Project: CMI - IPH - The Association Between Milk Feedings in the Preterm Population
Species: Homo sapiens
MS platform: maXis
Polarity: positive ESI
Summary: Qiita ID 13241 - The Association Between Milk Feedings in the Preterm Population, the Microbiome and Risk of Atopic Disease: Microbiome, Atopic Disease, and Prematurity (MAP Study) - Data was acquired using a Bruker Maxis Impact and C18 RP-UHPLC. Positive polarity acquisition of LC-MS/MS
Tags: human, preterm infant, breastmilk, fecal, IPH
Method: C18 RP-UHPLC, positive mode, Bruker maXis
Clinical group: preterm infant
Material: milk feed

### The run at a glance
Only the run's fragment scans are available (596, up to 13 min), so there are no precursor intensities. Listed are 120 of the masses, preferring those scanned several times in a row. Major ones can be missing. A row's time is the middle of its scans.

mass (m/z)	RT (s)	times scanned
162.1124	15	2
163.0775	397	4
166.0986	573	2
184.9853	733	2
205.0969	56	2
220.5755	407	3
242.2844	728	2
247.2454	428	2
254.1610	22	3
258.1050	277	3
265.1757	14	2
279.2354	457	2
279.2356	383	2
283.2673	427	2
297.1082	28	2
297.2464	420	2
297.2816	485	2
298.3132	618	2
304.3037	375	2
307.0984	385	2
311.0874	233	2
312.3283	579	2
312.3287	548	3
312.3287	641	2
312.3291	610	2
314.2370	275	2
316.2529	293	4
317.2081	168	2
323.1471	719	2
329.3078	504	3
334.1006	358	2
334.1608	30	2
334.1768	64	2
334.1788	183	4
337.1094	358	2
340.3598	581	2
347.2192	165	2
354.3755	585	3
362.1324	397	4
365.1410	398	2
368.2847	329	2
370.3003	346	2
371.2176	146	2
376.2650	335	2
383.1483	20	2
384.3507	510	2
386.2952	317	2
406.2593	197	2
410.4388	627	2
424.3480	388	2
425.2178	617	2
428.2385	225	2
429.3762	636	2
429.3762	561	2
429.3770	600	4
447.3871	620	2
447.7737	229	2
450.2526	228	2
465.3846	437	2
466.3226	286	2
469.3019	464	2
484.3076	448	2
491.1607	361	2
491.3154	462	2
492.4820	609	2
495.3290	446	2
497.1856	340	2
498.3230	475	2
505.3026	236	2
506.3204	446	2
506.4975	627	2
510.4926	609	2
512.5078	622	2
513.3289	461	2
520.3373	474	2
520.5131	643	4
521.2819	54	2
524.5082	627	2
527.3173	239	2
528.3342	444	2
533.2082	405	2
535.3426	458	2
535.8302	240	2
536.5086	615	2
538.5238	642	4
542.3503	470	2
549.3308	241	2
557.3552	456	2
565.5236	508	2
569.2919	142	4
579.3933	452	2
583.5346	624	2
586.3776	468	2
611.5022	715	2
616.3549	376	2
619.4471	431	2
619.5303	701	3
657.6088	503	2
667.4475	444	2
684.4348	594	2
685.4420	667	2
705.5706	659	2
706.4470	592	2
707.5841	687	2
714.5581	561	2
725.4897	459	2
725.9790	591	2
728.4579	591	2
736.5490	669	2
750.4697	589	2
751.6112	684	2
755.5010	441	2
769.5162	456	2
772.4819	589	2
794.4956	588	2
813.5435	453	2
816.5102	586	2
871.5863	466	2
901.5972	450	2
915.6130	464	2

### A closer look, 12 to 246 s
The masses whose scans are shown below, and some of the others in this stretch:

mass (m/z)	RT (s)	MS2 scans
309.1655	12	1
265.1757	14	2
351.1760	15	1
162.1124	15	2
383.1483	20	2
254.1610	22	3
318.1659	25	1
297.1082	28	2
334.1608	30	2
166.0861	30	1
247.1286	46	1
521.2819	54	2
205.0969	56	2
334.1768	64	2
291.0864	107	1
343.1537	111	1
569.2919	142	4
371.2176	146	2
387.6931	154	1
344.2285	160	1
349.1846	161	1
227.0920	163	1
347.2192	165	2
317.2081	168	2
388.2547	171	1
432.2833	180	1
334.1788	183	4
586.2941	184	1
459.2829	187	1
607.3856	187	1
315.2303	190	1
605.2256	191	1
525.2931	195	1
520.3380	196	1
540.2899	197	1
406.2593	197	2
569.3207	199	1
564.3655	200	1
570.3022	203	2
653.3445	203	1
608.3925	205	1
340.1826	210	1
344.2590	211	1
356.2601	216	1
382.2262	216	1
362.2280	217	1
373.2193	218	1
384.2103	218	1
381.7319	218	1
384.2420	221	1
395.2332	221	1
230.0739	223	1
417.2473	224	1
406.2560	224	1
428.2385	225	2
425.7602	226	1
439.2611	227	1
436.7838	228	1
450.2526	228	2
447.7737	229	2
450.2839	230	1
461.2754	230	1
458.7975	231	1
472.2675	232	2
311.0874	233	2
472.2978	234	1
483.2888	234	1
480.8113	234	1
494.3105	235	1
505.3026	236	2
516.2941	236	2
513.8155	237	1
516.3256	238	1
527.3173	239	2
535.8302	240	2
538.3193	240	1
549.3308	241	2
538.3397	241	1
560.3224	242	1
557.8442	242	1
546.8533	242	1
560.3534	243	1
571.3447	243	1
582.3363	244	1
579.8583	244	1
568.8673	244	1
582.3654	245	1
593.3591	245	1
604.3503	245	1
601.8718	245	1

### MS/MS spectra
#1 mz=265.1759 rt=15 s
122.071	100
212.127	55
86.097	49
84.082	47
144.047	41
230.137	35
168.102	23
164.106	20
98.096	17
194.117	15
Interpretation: Tentative composition C11H25N2O5+. (p = 0.75).
Fragment ions: 230.137: C11H20NO4+; 212.127: C11H18NO3+; 194.117: C11H16NO2+; 168.102: C9H14NO2+; 164.106: C10H14NO+; 98.096: C6H12N+; 86.097: C5H12N+; 84.082: C5H10N+
Ranked candidates for C11H24N2O5 [M+H]+: NCCCCCNCC(=O)C(O)C(O)C(O)CO (in silico): 0.17; other: 0.83

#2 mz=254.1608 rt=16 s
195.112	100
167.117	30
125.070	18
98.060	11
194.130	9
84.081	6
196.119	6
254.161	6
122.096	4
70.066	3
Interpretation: Tentatively Verpacamide A, NC(N)=NCCCC1NC(=O)C2CCCN2C1=O or a related isomer (C11H19N5O2, [M+H]+). (p = 0.58). Likely class: Carboxylic acids and derivatives. This scan alone may not settle the call.
Fragment ions: 254.161: precursor; 196.119: C8H14N5O+; 194.130: C10H16N3O+; 125.070: C6H9N2O+; 122.096: C8H12N+; 98.060: C5H8NO+; 84.081: C5H10N+

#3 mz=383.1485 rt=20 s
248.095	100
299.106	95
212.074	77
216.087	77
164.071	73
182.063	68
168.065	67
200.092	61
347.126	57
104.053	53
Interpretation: Likely formula C14H26N2O8S ([M+H]+, ion C14H27N2O8S+). (p = 0.90). Likely class: Carboxylic acids and derivatives. This scan alone may not settle the call.
Fragment ions: 347.126: C14H23N2O6S+; 299.106: C13H19N2O4S+; 200.092: C9H14NO4+; 182.063: C9H12NOS+; 168.065: C8H10NO3+; 164.071: C9H10NO2+; 104.053: C4H10NS+
Ranked candidates for C14H26N2O8S [M+H]+: CSCCC(NCC(=O)C(O)C(O)C(O)CO)C(=O)NC(C)C(=O)O (in silico): 0.08; CSCCC(NC(=O)C(C)NCC(=O)C(O)C(O)C(O)CO)C(=O)O (in silico): 0.03; other: 0.89

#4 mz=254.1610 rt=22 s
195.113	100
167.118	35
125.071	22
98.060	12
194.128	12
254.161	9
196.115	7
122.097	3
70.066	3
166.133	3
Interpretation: Tentatively Verpacamide A, NC(N)=NCCCC1NC(=O)C2CCCN2C1=O or a related isomer (C11H19N5O2, [M+H]+). (p = 0.62). Likely class: Carboxylic acids and derivatives. This scan alone may not settle the call.
Fragment ions: 254.161: precursor; 195.113: C10H15N2O2+; 194.128: C10H16N3O+; 167.118: C9H15N2O+; 125.071: C6H9N2O+; 98.060: C5H8NO+

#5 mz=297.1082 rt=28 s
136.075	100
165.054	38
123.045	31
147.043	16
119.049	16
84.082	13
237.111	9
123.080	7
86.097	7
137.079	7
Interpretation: Tentatively NC(CC(=O)NC(Cc1ccc(O)cc1)C(=O)O)C(=O)O (C13H16N2O6, [M+H]+). (p = 0.60).
Fragment ions: 165.054: C9H9O3+; 147.043: C4H7N2O4+; 136.075: C8H10NO+; 123.080: C8H11O+; 123.045: C7H7O2+; 119.049: C8H7O+; 86.097: C5H12N+; 84.082: C5H10N+
Ranked candidates for C13H16N2O6 [M+H]+: NC(CC(=O)NC(Cc1ccc(O)cc1)C(=O)O)C(=O)O: 0.60; Aspartyltyrosine, NC(CC(=O)O)C(=O)NC(Cc1ccc(O)cc1)C(=O)O: 0.12; NC(CC(=O)OC(=O)C(N)Cc1ccc(O)cc1)C(=O)O: 0.03; other: 0.25

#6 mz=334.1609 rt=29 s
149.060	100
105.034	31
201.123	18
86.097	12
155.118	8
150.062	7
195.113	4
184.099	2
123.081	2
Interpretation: Tentative composition C13H24N3O7+. This scan alone may not settle the call. (p = 0.74).
Fragment ions: 201.123: C9H17N2O3+; 155.118: C8H15N2O+; 149.060: C9H9O2+; 105.034: C7H5O+; 86.097: C5H12N+
Ranked candidates for C13H23N3O7 [M+H]+: Thr-Asp-Val, CC(C)C(NC(=O)C(CC(=O)O)NC(=O)C(N)C(C)O)C(=O)O: 0.40; other: 0.60

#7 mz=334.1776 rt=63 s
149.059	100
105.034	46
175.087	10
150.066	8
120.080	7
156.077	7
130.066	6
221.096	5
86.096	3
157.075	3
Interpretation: Tentative composition C17H24N3O4+. This spectrum alone may not be enough to confirm it. (p = 0.52).
Fragment ions: 175.087: C10H11N2O+; 156.077: C6H10N3O2+; 149.059: C9H9O2+; 130.066: C9H8N+; 120.080: C8H10N+; 105.034: C7H5O+
Ranked candidates for C17H23N3O4 [M+H]+: Ala-Pro-Phe, CC(N)C(=O)N1CCCC1C(=O)NC(Cc1ccccc1)C(=O)O: 0.28; other: 0.72

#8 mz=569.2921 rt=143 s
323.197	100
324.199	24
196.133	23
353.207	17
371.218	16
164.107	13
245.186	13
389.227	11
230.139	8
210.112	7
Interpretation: Neutral losses: C6H12O6 to 389.227, C12H20O10 to 245.186. Tentative formulas, best first: C28H45N2O8S+ 0.23; C31H41N2O8+ 0.11.

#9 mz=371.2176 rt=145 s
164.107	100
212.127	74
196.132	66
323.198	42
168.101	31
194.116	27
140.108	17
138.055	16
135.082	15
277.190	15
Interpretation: Tentative composition C18H31N2O6+. (p = 0.78).
Fragment ions: 323.198: C17H27N2O4+; 212.127: C11H18NO3+; 168.101: C9H14NO2+; 164.107: C10H14NO+; 140.108: C8H14NO+; 138.055: C7H8NO2+; 135.082: C9H11O+

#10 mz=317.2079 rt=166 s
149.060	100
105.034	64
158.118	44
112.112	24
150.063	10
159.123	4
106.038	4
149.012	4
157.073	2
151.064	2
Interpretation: Fragments with one fitting formula: 112.112 C7H14N+. Tentative formulas, best first: C15H29N2O5+ 0.48.

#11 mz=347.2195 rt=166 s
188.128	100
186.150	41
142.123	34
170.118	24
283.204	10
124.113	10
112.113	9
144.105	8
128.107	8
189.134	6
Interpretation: Likely formula C16H30N2O6 ([M+H]+, ion C16H31N2O6+). (p = 0.90). Likely class: Carboxylic acids and derivatives.
Fragment ions: 283.204: C15H27N2O3+; 188.128: C9H18NO3+; 186.150: C10H20NO2+; 170.118: C9H16NO2+; 142.123: C8H16NO+; 128.107: C7H14NO+; 124.113: C8H14N+; 112.113: C7H14N+

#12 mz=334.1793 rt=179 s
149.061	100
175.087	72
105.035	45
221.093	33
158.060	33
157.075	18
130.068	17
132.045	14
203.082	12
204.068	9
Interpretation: Tentative formulas, best first: C15H29NO5P+ 0.34; C17H24N3O4+ 0.20.

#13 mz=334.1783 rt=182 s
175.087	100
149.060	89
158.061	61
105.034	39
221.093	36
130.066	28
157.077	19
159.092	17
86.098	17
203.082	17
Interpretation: Fragments with one fitting formula: 86.098 C5H12N+. Tentative formulas, best first: C17H24N3O4+ 0.29.

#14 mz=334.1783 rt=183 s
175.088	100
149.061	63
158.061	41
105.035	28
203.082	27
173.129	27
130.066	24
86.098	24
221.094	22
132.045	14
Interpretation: Fragments with one fitting formula: 86.098 C5H12N+. Tentative formulas, best first: C17H24N3O4+ 0.23.

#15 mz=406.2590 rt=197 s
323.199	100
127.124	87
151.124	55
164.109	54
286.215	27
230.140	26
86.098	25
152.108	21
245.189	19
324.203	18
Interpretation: Fragments with one fitting formula: 127.124 C7H15N2+, 86.098 C5H12N+.

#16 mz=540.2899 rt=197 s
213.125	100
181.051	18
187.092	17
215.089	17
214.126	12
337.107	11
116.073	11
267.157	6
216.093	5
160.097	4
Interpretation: Likely formula C25H41N5O6S ([M+H]+, ion C25H42N5O6S+). (p = 0.79). Likely class: Polypeptides.
Fragment ions: 213.125: C10H17N2O3+; 187.092: C8H15N2OS+; 160.097: C7H14NO3+; 116.073: C5H10NO2+

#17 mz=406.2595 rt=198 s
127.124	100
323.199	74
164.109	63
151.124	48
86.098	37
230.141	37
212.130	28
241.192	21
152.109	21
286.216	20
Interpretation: Fragments with one fitting formula: 127.124 C7H15N2+, 86.098 C5H12N+.

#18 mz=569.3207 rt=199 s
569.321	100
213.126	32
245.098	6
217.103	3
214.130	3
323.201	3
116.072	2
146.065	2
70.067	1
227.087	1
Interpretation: Tentatively dodecaethylene glycol, OCCOCCOCCOCCOCCOCCOCCOCCOCCOCCOCCOCCO (C24H50O13, [M+Na]+). Another ion of the same compound would help confirm this. (p = 0.68).
Fragment ions: 569.321: precursor; 217.103: C17H13+

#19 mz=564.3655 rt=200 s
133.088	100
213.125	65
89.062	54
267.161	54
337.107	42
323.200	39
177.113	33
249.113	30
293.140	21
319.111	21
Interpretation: Elutes with scan 18, and the two masses fit one molecule, C24H50O13, as [M+Na]+ there and [M+NH4]+ here. So this ion is probably C24H54NO13+.
Fragment ions: 293.140: C16H21O5+; 267.161: C15H23O4+; 249.113: C14H17O4+; 177.113: C8H17O4+; 133.088: C6H13O3+

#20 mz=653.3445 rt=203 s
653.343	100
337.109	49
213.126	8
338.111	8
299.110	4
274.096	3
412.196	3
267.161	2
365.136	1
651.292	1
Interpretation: Tentative composition C28H54NaO15+. Another ion of the same compound would help confirm this. (p = 0.58)

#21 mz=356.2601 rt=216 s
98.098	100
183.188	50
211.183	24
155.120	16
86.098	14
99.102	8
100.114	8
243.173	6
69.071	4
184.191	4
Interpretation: Tentative composition C18H34N3O4+. (p = 0.70).
Fragment ions: 211.183: C12H23N2O+; 183.188: C11H23N2+; 155.120: C8H15N2O+; 100.114: C6H14N+; 98.098: C6H12N+; 86.098: C5H12N+; 69.071: C5H9+

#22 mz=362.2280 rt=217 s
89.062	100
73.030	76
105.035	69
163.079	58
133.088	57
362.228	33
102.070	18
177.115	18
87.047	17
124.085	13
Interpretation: Fragments with one fitting formula: 89.062 C4H9O2+, 73.030 C3H5O2+.

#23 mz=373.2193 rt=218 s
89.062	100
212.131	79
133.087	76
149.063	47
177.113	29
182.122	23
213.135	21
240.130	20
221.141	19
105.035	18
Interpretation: Fragments with one fitting formula: 89.062 C4H9O2+.

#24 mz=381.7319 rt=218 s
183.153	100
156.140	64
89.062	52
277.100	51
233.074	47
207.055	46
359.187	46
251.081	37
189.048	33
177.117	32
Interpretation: Fragments with one fitting formula: 89.062 C4H9O2+.

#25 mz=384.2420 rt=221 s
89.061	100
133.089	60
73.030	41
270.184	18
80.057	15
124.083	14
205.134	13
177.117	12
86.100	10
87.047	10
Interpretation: Fragments with one fitting formula: 89.061 C4H9O2+, 73.030 C3H5O2+.

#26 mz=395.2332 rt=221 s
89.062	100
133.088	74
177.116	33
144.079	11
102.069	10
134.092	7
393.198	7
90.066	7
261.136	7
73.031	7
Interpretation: Probably not a sample metabolite as such: magnesium adduct ion, MgC18H33N3O5+. (p = 0.52)

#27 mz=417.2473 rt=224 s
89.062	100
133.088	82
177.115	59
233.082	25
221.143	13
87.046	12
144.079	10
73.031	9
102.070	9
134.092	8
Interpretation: Probably not a sample metabolite as such: magnesium adduct ion, MgC13H37N4O9+. (p = 0.59)

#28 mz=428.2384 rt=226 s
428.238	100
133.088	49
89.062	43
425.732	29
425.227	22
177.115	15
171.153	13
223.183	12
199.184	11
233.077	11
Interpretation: Fragments with one fitting formula: 89.062 C4H9O2+.

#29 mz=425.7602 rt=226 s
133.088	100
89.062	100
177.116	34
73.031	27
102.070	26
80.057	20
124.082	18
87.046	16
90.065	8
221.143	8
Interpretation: Fragments with one fitting formula: 89.062 C4H9O2+, 87.046 C4H7O2+, 73.031 C3H5O2+.

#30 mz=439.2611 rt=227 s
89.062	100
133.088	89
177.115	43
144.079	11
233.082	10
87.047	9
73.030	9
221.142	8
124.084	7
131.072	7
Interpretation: Fragments with one fitting formula: 89.062 C4H9O2+, 73.030 C3H5O2+.

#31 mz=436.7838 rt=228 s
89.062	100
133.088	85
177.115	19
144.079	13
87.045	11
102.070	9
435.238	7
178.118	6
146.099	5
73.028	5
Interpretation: Fragments with one fitting formula: 89.062 C4H9O2+, 87.045 C4H7O2+.

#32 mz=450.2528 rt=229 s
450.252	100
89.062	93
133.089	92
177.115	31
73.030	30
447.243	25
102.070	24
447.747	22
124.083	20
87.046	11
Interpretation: Fragments with one fitting formula: 89.062 C4H9O2+, 87.046 C4H7O2+, 73.030 C3H5O2+.

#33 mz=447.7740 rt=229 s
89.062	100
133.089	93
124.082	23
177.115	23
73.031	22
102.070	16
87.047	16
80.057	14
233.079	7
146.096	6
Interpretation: Fragments with one fitting formula: 89.062 C4H9O2+, 73.031 C3H5O2+.

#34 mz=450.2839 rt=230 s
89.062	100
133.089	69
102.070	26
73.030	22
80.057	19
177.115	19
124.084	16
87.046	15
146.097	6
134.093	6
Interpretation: Fragments with one fitting formula: 89.062 C4H9O2+, 87.046 C4H7O2+, 73.030 C3H5O2+.

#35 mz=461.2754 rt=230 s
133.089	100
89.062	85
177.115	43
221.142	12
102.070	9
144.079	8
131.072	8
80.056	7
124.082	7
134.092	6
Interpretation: Fragments with one fitting formula: 89.062 C4H9O2+.

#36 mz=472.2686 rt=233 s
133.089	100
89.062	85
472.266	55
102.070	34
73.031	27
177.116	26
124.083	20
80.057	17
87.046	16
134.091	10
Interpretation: Fragments with one fitting formula: 89.062 C4H9O2+, 87.046 C4H7O2+, 73.031 C3H5O2+.

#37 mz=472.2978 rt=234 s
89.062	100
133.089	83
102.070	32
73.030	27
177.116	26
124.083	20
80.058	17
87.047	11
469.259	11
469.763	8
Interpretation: Fragments with one fitting formula: 89.062 C4H9O2+, 73.030 C3H5O2+.

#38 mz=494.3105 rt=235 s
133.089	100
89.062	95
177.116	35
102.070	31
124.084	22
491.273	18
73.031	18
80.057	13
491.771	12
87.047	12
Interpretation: Fragments with one fitting formula: 89.062 C4H9O2+, 73.031 C3H5O2+.

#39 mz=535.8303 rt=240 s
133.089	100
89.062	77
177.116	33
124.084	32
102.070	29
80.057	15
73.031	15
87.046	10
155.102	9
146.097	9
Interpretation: Fragments with one fitting formula: 89.062 C4H9O2+, 87.046 C4H7O2+.

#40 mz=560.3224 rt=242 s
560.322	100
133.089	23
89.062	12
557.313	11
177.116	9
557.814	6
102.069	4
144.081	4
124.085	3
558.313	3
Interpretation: Tentative composition C26H46N3O10+. Another ion of the same compound would help confirm this. (p = 0.57).
Fragment ions: 560.322: precursor; 144.081: C10H10N+; 89.062: C4H9O2+

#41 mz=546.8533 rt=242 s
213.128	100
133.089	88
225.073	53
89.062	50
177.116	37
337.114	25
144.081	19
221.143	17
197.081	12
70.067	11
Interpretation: Fragments with one fitting formula: 89.062 C4H9O2+, 70.067 C4H8N+.

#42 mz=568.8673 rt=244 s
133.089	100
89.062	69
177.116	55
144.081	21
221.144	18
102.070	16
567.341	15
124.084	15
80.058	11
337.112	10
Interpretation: Fragments with one fitting formula: 89.062 C4H9O2+.

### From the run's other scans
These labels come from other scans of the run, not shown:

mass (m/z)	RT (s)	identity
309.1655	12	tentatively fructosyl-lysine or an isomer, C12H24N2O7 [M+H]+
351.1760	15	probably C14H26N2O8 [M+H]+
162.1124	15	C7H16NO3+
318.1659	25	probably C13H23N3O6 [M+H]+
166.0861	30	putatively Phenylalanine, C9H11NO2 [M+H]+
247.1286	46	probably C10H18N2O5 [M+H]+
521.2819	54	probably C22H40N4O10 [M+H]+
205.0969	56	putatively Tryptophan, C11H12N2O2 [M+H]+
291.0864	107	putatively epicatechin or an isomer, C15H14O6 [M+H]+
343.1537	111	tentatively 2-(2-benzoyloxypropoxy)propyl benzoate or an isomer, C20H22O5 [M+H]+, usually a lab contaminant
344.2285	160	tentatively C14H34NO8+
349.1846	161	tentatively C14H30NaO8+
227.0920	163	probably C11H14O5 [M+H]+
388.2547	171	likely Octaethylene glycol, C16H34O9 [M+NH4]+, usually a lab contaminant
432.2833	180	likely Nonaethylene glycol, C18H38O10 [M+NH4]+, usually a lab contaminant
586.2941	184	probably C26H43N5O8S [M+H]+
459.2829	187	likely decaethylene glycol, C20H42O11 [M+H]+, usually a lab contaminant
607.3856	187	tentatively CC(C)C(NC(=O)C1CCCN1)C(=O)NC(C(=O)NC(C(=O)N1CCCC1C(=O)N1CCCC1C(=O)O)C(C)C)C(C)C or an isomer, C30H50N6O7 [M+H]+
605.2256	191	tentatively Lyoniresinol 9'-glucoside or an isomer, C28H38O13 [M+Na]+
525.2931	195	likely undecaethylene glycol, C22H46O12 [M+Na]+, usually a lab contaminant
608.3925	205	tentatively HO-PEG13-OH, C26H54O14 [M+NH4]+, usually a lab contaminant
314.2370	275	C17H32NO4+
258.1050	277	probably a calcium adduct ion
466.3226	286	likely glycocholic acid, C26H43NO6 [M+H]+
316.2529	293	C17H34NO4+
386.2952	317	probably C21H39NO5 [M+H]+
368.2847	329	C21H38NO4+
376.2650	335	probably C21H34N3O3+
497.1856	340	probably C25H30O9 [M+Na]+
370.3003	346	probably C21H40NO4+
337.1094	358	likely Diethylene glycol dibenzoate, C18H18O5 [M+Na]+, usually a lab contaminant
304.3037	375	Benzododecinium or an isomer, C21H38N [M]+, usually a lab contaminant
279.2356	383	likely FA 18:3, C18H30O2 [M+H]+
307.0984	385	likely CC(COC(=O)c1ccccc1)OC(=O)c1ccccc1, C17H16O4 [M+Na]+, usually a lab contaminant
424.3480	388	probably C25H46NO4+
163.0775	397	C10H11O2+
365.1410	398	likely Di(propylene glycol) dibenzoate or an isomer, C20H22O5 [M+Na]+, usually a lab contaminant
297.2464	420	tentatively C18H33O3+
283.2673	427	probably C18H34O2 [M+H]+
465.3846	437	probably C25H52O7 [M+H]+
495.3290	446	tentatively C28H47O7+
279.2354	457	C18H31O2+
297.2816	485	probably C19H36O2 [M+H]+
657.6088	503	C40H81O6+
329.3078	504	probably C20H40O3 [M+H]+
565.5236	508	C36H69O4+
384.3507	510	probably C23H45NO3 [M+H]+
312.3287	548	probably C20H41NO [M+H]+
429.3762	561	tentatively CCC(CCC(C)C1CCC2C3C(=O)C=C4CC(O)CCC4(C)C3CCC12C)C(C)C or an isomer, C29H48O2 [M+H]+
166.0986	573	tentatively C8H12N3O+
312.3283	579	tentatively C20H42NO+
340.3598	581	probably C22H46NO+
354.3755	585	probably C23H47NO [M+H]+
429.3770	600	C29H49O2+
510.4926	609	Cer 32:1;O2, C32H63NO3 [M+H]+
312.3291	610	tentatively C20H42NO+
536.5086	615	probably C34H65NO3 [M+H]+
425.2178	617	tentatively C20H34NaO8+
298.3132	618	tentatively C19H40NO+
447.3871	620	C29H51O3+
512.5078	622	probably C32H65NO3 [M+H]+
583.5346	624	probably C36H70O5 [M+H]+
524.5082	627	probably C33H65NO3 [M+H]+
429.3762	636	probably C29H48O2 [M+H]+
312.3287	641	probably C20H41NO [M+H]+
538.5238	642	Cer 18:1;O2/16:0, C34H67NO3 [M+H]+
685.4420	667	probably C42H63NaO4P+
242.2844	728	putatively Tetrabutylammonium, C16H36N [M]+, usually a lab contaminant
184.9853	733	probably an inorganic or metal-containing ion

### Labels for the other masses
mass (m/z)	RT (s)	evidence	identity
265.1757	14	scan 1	tentatively C11H25N2O5+
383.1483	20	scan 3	probably C14H26N2O8S [M+H]+
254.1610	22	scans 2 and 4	tentatively Verpacamide A or an isomer, C11H19N5O2 [M+H]+
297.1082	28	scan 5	tentatively NC(CC(=O)NC(Cc1ccc(O)cc1)C(=O)O)C(=O)O, C13H16N2O6 [M+H]+
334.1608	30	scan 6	tentatively C13H24N3O7+
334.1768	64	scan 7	tentatively C17H24N3O4+
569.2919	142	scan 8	unassigned
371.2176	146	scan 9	tentatively C18H31N2O6+
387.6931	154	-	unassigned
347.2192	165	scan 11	probably C16H30N2O6 [M+H]+
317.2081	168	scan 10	unassigned
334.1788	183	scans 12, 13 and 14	unassigned
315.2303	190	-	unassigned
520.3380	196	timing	probably [M+NH4]+ of the molecule that gives 525.2931 (likely undecaethylene glycol), usually a lab contaminant
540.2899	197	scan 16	probably C25H41N5O6S [M+H]+
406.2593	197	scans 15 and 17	unassigned
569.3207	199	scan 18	tentatively dodecaethylene glycol, C24H50O13 [M+Na]+, usually a lab contaminant
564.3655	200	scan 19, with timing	probably [M+NH4]+ of the molecule that gives 569.3207 (tentatively dodecaethylene glycol), usually a lab contaminant
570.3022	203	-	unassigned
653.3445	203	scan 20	tentatively C28H54NaO15+
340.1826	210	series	probably a PEG-type polymer or detergent, in a series with steps of C2H4O
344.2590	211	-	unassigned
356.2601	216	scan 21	tentatively C18H34N3O4+
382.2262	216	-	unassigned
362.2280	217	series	probably a PEG-type polymer or detergent, in a series with steps of C2H4O
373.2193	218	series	probably a PEG-type polymer or detergent, in a series with steps of C2H4O
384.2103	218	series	probably a PEG-type polymer or detergent, in a series with steps of C2H4O
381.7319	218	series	probably a PEG-type polymer or detergent, in a series with steps of C2H4O
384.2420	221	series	probably a PEG-type polymer or detergent, in a series with steps of C2H4O
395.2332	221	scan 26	probably a magnesium adduct ion, in a PEG-type series, so probably a contaminant
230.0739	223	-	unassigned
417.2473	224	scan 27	probably a magnesium adduct ion, in a PEG-type series, so probably a contaminant
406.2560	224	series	probably a PEG-type polymer or detergent, in a series with steps of C2H4O
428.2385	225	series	probably a PEG-type polymer or detergent, in a series with steps of C2H4O
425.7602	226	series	probably a PEG-type polymer or detergent, in a series with steps of C2H4O
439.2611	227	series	probably a PEG-type polymer or detergent, in a series with steps of C2H4O
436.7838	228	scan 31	unassigned
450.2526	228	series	probably a PEG-type polymer or detergent, in a series with steps of C2H4O
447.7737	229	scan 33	unassigned
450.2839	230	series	probably a PEG-type polymer or detergent, in a series with steps of C2H4O
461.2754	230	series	probably a PEG-type polymer or detergent, in a series with steps of C2H4O
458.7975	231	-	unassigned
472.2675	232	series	probably a PEG-type polymer or detergent, in a series with steps of C2H4O
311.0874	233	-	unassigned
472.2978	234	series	probably a PEG-type polymer or detergent, in a series with steps of C2H4O
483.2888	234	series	probably a PEG-type polymer or detergent, in a series with steps of C2H4O
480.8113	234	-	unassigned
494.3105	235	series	probably a PEG-type polymer or detergent, in a series with steps of C2H4O
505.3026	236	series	probably a PEG-type polymer or detergent, in a series with steps of C2H4O
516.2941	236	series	probably a PEG-type polymer or detergent, in a series with steps of C2H4O
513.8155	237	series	probably a PEG-type polymer or detergent, in a series with steps of C2H4O
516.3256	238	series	probably a PEG-type polymer or detergent, in a series with steps of C2H4O
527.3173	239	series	probably a PEG-type polymer or detergent, in a series with steps of C2H4O
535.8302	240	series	probably a PEG-type polymer or detergent, in a series with steps of C2H4O
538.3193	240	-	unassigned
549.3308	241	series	probably a PEG-type polymer or detergent, in a series with steps of C2H4O
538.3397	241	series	probably a PEG-type polymer or detergent, in a series with steps of C2H4O
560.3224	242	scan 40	tentatively C26H46N3O10+
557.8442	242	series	probably a PEG-type polymer or detergent, in a series with steps of C2H4O
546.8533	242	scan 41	unassigned
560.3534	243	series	probably a PEG-type polymer or detergent, in a series with steps of C2H4O
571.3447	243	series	probably a PEG-type polymer or detergent, in a series with steps of C2H4O
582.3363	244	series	probably a PEG-type polymer or detergent, in a series with steps of C2H4O
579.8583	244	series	probably a PEG-type polymer or detergent, in a series with steps of C2H4O
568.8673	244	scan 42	unassigned
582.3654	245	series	probably a PEG-type polymer or detergent, in a series with steps of C2H4O
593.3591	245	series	probably a PEG-type polymer or detergent, in a series with steps of C2H4O
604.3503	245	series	probably a PEG-type polymer or detergent, in a series with steps of C2H4O
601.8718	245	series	probably a PEG-type polymer or detergent, in a series with steps of C2H4O
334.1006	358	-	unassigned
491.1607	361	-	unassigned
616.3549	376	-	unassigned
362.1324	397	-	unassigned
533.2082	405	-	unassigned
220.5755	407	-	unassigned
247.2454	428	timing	probably [M+H-2H2O]+ of the molecule that gives 283.2673 (C18H34O2)
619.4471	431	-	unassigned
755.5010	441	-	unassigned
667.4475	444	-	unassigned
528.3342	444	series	probably a PEG-type polymer or detergent, in a series with steps of C2H4O
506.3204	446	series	probably a PEG-type polymer or detergent, in a series with steps of C2H4O
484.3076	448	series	probably a PEG-type polymer or detergent, in a series with steps of C2H4O
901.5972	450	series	probably a PEG-type polymer or detergent, in a series with steps of C2H4O
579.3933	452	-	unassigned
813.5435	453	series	probably a PEG-type polymer or detergent, in a series with steps of C2H4O
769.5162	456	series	probably a PEG-type polymer or detergent, in a series with steps of C2H4O
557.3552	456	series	probably a PEG-type polymer or detergent, in a series with steps of C2H4O
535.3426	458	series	probably a PEG-type polymer or detergent, in a series with steps of C2H4O
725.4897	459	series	probably a PEG-type polymer or detergent, in a series with steps of C2H4O
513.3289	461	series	probably a PEG-type polymer or detergent, in a series with steps of C2H4O
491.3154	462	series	probably a PEG-type polymer or detergent, in a series with steps of C2H4O
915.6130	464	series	probably a PEG-type polymer or detergent, in a series with steps of C2H4O
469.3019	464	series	probably a PEG-type polymer or detergent, in a series with steps of C2H4O
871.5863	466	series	probably a PEG-type polymer or detergent, in a series with steps of C2H4O
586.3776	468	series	probably a PEG-type polymer or detergent, in a series with steps of C2H4O
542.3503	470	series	probably a PEG-type polymer or detergent, in a series with steps of C2H4O
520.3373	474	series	probably a PEG-type polymer or detergent, in a series with steps of C2H4O
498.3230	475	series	probably a PEG-type polymer or detergent, in a series with steps of C2H4O
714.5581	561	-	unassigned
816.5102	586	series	probably a PEG-type polymer or detergent, in a series with steps of C2H4O
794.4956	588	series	probably a PEG-type polymer or detergent, in a series with steps of C2H4O
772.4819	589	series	probably a PEG-type polymer or detergent, in a series with steps of C2H4O
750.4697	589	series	probably a PEG-type polymer or detergent, in a series with steps of C2H4O
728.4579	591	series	probably a PEG-type polymer or detergent, in a series with steps of C2H4O
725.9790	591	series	probably a PEG-type polymer or detergent, in a series with steps of C2H4O
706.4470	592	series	probably a PEG-type polymer or detergent, in a series with steps of C2H4O
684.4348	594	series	probably a PEG-type polymer or detergent, in a series with steps of C2H4O
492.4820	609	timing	probably [M+H-H2O]+ of the molecule that gives 510.4926 (Cer 32:1;O2)
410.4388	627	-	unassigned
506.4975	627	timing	probably [M+H-H2O]+ of the molecule that gives 524.5082 (C33H65NO3)
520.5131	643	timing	probably [M+H-H2O]+ of the molecule that gives 538.5238 (Cer 18:1;O2/16:0)
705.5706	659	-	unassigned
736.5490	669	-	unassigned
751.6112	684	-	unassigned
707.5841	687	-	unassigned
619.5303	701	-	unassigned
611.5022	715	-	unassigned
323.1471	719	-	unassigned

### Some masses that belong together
- At 195 s, 2 masses probably come from one molecule, likely undecaethylene glycol (C22H46O12), usually a lab contaminant: 525.2931 [M+Na]+ and 520.3380 [M+NH4]+.
- At 199 s, 2 masses probably come from one molecule, tentatively dodecaethylene glycol (C24H50O13), usually a lab contaminant: 569.3207 [M+Na]+ and 564.3655 [M+NH4]+.
- At 427 s, 2 masses probably come from one molecule, C18H34O2: 283.2673 [M+H]+ and 247.2454 [M+H-2H2O]+.
- At 609 s, 2 masses probably come from one molecule, Cer 32:1;O2 (C32H63NO3): 510.4926 [M+H]+ and 492.4820 [M+H-H2O]+.
- At 627 s, 2 masses probably come from one molecule, C33H65NO3: 524.5082 [M+H]+ and 506.4975 [M+H-H2O]+.
- At 642 s, 2 masses probably come from one molecule, Cer 18:1;O2/16:0 (C34H67NO3): 538.5238 [M+H]+ and 520.5131 [M+H-H2O]+.